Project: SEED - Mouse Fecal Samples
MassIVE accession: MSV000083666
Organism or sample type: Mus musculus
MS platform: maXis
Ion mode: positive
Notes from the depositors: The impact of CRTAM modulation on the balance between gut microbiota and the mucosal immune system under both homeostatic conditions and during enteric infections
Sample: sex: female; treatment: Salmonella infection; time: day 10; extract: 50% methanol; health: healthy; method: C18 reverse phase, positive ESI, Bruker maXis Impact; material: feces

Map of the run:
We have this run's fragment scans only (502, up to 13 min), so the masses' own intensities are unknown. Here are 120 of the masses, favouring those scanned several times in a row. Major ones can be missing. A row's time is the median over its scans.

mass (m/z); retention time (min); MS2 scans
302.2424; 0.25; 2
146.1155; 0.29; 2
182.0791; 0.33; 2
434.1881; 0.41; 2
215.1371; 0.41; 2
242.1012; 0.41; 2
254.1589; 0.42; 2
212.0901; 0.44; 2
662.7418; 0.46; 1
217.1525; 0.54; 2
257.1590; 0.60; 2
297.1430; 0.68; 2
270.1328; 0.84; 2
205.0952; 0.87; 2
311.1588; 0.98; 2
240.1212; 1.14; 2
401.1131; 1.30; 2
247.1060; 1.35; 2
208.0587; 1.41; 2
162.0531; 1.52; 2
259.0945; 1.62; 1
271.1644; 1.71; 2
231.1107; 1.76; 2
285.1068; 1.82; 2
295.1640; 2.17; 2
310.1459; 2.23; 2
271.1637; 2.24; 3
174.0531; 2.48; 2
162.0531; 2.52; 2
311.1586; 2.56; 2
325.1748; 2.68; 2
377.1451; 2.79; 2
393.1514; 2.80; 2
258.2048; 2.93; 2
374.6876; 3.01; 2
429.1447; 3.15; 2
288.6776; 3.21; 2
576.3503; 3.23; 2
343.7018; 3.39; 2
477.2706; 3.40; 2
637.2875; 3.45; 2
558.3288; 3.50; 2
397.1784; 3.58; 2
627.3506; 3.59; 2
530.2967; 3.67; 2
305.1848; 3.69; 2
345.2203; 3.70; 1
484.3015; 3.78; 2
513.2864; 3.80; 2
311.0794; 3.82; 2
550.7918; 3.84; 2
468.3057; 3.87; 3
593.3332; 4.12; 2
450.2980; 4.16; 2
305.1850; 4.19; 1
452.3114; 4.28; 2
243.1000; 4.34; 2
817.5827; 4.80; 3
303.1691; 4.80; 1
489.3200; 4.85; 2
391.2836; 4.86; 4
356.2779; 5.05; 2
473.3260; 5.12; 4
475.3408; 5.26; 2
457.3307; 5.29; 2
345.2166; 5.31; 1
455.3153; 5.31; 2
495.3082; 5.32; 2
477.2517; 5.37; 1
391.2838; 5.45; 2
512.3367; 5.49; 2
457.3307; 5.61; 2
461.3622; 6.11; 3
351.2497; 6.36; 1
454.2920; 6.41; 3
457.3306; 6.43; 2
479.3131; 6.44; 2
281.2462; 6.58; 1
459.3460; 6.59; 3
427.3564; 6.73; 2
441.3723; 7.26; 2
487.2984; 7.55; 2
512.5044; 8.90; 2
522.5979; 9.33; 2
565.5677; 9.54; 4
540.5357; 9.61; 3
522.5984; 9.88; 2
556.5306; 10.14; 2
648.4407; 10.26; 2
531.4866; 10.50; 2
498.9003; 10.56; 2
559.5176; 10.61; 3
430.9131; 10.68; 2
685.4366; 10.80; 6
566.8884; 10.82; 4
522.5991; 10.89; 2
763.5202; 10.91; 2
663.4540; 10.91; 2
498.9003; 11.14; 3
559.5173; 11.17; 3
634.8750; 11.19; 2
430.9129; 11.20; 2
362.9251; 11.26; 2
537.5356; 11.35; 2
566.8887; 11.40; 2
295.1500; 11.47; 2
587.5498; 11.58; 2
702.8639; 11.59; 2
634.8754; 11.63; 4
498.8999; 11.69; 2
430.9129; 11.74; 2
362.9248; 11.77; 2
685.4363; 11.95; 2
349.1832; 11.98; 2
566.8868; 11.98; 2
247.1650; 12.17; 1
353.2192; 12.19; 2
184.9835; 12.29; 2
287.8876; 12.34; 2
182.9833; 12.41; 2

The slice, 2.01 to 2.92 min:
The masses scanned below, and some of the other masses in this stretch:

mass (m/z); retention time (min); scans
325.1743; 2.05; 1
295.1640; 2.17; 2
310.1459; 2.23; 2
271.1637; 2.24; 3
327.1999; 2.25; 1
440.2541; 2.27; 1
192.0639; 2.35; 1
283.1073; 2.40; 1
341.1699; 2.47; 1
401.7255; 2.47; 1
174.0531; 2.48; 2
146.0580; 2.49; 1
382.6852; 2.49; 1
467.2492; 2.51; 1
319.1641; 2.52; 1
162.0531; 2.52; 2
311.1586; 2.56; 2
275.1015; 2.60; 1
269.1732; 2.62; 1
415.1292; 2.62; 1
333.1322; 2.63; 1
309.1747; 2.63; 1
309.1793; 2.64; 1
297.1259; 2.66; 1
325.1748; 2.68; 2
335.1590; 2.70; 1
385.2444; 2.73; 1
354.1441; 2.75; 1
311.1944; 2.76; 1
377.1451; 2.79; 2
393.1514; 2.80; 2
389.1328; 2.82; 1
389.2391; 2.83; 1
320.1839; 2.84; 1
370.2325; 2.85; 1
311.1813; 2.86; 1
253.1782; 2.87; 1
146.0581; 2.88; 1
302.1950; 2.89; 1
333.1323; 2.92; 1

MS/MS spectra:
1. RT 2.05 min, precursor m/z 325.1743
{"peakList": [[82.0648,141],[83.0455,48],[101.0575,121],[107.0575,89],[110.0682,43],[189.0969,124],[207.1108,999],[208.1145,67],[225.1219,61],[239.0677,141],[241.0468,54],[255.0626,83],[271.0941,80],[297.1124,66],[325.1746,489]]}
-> Low-mass fragments fit 82.0648 C5H8N+. Formula candidates: C16H25N2O5+ 0.25.

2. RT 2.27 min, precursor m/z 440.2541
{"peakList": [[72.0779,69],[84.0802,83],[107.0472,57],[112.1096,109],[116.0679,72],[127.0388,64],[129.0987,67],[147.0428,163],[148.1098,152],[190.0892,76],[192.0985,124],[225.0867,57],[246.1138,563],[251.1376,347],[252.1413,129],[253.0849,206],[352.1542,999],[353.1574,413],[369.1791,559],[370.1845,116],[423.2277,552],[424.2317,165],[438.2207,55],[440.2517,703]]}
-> Fragments: 423.2277 C20H36N2NaO4S+, 369.1791 C16H30N2NaO4S+, 352.1542 C16H27NNaO4S+, 246.1138 C11H20NO3S+. C20H39N3NaO4S+ fits the precursor's mass; [M+Na]+ of C20H39N3O4S. Structure not assigned.

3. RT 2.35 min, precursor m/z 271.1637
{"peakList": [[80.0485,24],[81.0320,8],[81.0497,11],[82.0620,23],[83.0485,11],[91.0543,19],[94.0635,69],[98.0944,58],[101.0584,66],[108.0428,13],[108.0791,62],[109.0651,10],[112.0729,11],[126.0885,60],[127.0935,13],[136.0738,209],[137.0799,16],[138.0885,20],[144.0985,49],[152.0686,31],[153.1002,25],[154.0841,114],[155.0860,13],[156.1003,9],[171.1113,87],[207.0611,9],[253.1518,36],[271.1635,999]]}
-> Losses from the precursor: H2O to 253.1518. Fragments: 171.1113 C8H15N2O2+, 154.0841 C8H12NO2+, 136.0738 C8H10NO+, 108.0791 C7H10N+, 101.0584 C5H9O2+, 94.0635 C6H8N+. Likely formula C13H22N2O4 ([M+H]+, ion C13H23N2O4+).
Ranked candidates for C13H22N2O4 [M+H]+:
  10% O=C(O)CCCCN=CCC=NCCCCC(=O)O (in silico)
  90% something else

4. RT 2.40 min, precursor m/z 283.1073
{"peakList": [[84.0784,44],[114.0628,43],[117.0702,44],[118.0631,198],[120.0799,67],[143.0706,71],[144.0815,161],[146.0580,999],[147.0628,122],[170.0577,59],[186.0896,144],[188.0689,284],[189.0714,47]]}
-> Ion formula C16H15N2O3+; adduct and structure open.
Ranked candidates for C16H15N2O3 [M]+:
  23% O=C(O)C(Cc1c[nH]c2ccccc12)[n+]1cccc(O)c1 (in silico)
  77% something else

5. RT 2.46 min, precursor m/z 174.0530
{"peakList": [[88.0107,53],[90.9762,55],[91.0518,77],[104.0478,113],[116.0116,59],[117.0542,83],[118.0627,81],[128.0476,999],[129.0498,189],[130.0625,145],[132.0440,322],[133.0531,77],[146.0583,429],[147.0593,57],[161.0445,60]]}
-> Assigned product ions: 146.0583 C9H8NO+, 128.0476 C9H6N+. Ion formula C10H8NO2+; adduct and structure open.

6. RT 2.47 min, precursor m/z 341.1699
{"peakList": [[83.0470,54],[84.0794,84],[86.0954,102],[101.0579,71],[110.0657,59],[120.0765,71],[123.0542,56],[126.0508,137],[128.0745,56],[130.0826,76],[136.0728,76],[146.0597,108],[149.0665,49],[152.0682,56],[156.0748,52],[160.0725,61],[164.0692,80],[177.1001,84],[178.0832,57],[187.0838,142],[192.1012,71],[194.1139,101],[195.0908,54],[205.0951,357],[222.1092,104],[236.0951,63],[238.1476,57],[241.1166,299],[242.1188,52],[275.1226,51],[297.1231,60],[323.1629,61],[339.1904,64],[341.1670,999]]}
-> Formula candidates: C16H25N2O6+ 0.58. The first would be C16H24N2O6 as [M+H]+. If C16H25N2O6+: fragments: 241.1166 C11H17N2O4+, 205.0951 C11H13N2O2+, 187.0838 C11H11N2O+, 146.0597 C9H8NO+.

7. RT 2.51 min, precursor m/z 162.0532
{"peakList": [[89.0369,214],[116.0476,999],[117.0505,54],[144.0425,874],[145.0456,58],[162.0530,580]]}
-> Assigned product ions: 144.0425 C9H6NO+, 116.0476 C8H6N+, 89.0369 C7H5+. Ion formula C9H8NO2+; adduct and structure open.

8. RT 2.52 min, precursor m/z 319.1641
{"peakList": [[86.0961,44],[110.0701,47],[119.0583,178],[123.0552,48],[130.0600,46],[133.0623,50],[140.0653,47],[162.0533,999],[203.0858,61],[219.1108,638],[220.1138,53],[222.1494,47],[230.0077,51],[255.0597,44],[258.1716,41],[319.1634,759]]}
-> Assigned product ions: 219.1108 C12H15N2O2+, 162.0533 C9H8NO2+, 133.0623 C9H9O+, 123.0552 C6H7N2O+, 119.0583 C7H7N2+, 86.0961 C5H12N+. Likely formula C17H22N2O4 ([M+H]+, ion C17H23N2O4+).

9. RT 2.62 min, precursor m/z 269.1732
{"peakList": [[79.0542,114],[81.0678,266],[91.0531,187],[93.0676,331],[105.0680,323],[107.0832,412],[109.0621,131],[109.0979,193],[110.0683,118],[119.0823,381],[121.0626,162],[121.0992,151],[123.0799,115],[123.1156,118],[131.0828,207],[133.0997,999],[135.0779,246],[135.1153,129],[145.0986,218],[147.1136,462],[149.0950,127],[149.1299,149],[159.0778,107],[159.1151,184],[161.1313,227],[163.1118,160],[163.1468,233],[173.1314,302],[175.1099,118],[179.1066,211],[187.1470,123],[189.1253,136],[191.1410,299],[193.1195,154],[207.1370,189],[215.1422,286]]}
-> Assigned product ions: 133.0997 C10H13+, 107.0832 C8H11+. Ion formula C15H25O4+; adduct and structure open.
Ranked candidates for C15H24O4 [M+H]+:
  6% Deoxydihydro-artemisinin, CC1CCC2C(C)C(O)OC3OC4(C)CCC1C32O4
  4% CC1CCC2C(C)COC3OC4(C)CCC1C32OO4
  90% something else

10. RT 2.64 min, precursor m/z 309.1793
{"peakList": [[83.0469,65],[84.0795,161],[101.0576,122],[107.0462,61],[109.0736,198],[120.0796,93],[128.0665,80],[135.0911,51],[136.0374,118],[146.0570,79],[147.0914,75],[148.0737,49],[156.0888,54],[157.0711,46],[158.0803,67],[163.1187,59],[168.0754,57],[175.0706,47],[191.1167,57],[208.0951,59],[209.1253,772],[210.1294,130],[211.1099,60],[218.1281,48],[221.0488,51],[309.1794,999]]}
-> Assigned product ions: 209.1253 C11H17N2O2+, 109.0736 C6H9N2+, 84.0795 C5H10N+. Tentative composition C16H25N2O4+.

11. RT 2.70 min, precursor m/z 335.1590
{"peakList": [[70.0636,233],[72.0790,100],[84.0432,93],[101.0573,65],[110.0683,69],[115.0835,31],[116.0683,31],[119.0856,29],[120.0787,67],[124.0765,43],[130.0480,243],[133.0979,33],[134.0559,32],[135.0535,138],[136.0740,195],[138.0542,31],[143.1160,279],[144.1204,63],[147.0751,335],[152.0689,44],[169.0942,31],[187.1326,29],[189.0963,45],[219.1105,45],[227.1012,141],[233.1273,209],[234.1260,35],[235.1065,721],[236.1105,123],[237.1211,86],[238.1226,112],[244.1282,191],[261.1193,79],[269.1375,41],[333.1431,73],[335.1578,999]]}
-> Tentative composition C17H23N2O5+. Another ion of the same compound would help confirm this.

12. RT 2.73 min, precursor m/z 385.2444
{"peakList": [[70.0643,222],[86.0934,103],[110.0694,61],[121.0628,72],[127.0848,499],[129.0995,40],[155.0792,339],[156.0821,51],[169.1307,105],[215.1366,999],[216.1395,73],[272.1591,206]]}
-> Likely formula C18H32N4O5 ([M+H]+, ion C18H33N4O5+). Likely class: Polypeptides.
Ranked candidates for C18H32N4O5 [M+H]+:
  11% CCC(C)C(N)C(=O)NCC(=O)N1CCCC1C(=O)NC(C(=O)O)C(C)C (in silico)
  11% CC(C)CC(N)C(=O)NCC(=O)N1CCCC1C(=O)NC(C(=O)O)C(C)C (in silico)
  78% something else

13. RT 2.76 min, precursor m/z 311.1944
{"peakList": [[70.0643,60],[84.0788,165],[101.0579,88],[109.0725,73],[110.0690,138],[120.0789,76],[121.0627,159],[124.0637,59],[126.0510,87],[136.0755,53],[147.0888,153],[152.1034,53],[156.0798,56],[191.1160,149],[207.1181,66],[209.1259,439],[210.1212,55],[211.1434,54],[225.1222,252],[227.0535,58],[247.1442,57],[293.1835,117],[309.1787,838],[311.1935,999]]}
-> Losses from the precursor: H2O to 293.1835. Tentative composition C16H27N2O4+. The call may need more than this one scan.

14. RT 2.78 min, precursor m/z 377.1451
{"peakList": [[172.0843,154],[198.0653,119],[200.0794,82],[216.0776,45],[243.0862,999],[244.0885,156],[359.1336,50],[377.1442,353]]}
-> Peaks explained: 243.0862 C12H11N4O2+, 200.0794 C11H10N3O+, 172.0843 C10H10N3+. [M+H]+ of C17H20N4O6. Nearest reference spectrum Riboflavin, Cc1cc2nc3c(=O)[nH]c(=O)nc-3n(CC(O)C(O)C(O)CO)c2cc1C; the fit is partial, so an isomer is as likely.

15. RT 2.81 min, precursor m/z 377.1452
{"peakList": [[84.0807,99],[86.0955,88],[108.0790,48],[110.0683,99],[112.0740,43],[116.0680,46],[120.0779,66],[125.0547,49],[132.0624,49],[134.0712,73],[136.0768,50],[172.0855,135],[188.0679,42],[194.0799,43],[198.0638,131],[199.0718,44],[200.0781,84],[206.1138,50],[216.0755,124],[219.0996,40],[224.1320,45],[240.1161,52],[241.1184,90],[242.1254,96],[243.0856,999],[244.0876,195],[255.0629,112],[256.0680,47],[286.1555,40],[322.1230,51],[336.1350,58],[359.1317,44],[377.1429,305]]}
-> Assigned ions: 198.0638 C11H8N3O+, 172.0855 C10H10N3+. [M+H]+ of C17H20N4O6, probably Riboflavin, Cc1cc2nc3c(=O)[nH]c(=O)nc-3n(CC(O)C(O)C(O)CO)c2cc1C.
Ranked candidates for C17H20N4O6 [M+H]+:
  73% Riboflavin, Cc1cc2nc3c(=O)[nH]c(=O)nc-3n(CC(O)C(O)C(O)CO)c2cc1C
  8% Cc1cc2nc(-c3nnco3)c(=O)n(CC(O)C(O)C(O)CO)c2cc1C
  6% Cc1cc2nc3[nH]c(=O)n(CC(O)C(O)C(O)CO)c(=O)c3nc2cc1C
  4% Cc1cccc2c1nc1c(=O)n(C)c(=O)nc-1n2CC(O)C(O)C(O)CO
  9% something else

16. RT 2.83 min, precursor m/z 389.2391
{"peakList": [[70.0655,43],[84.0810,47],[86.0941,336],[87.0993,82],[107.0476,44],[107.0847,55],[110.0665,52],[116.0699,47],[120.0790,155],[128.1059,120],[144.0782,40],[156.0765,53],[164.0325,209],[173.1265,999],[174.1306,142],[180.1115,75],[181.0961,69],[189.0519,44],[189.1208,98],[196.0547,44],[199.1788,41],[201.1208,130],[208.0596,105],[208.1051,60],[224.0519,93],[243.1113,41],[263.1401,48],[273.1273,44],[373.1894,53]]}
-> Fragment formulas: 173.1265 C8H17N2O2+, 164.0325 C8H6NO3+, 120.0790 C8H10N+. Likely formula C17H32N4O6 ([M+H]+, ion C17H33N4O6+).

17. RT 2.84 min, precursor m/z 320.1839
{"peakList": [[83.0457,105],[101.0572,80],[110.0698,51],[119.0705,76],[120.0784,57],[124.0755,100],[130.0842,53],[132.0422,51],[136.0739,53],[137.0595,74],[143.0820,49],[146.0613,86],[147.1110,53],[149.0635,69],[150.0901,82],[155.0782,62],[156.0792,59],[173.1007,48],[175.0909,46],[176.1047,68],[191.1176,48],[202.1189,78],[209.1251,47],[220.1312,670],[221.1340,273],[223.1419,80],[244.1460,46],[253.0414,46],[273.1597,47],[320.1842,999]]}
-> Likely formula C18H25NO4 ([M+H]+, ion C18H26NO4+). This scan alone may not settle the call.

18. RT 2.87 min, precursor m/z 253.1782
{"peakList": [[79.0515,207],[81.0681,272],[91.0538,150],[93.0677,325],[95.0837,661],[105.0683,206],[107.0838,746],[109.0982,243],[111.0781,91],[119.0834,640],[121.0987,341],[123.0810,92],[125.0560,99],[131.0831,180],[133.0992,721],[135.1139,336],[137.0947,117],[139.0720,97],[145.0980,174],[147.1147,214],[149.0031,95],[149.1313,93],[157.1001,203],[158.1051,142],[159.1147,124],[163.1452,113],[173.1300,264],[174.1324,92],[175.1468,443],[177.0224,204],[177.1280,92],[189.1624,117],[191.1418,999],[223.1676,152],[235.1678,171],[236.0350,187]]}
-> Peaks explained: 191.1418 C13H19O+, 133.0992 C10H13+, 107.0838 C8H11+, 95.0837 C7H11+. Ion formula C15H25O3+; adduct and structure open.

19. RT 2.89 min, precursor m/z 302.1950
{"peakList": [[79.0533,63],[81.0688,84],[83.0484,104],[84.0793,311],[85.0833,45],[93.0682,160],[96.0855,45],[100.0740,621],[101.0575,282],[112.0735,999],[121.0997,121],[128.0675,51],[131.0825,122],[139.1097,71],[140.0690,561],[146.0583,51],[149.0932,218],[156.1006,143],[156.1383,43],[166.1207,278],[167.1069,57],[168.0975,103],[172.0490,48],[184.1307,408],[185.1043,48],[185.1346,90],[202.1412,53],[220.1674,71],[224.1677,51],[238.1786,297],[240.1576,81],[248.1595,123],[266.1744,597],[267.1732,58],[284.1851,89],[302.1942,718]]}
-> Fragment formulas: 112.0735 C6H10NO+, 100.0740 C5H10NO+. Likely formula C15H27NO5 ([M+H]+, ion C15H28NO5+).

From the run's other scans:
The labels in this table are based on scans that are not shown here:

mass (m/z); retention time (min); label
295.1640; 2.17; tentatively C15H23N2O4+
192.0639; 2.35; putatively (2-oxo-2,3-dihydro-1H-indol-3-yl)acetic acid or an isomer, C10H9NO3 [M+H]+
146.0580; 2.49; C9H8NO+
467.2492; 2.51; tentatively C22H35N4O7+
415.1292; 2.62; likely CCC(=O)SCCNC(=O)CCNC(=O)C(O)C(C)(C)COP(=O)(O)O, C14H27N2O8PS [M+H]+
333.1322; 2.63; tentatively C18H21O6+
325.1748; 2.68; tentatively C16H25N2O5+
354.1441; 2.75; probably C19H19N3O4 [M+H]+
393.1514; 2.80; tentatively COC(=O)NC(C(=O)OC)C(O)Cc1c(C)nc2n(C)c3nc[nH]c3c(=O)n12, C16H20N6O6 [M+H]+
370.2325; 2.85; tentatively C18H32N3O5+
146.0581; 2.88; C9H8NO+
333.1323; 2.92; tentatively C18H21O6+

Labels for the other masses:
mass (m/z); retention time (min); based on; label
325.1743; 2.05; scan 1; unlabelled
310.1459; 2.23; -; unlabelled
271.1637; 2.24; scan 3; probably C13H22N2O4 [M+H]+
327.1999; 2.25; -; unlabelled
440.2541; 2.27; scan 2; probably C20H39N3O4S [M+Na]+
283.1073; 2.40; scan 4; C16H15N2O3+
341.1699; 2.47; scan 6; unlabelled
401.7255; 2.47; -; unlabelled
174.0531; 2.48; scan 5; C10H8NO2+
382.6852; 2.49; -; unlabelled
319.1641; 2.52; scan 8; probably C17H22N2O4 [M+H]+
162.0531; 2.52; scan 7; C9H8NO2+
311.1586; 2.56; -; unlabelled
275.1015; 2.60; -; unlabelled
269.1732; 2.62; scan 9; C15H25O4+
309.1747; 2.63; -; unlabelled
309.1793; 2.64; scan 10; tentatively C16H25N2O4+
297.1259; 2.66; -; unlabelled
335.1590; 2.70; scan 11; tentatively C17H23N2O5+
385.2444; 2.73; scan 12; probably C18H32N4O5 [M+H]+
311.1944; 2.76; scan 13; tentatively C16H27N2O4+
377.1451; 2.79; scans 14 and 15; likely Riboflavin, C17H20N4O6 [M+H]+
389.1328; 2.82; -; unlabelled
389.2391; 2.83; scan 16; probably C17H32N4O6 [M+H]+
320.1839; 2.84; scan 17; probably C18H25NO4 [M+H]+
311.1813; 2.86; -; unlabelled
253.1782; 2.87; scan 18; C15H25O3+
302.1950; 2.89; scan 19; probably C15H27NO5 [M+H]+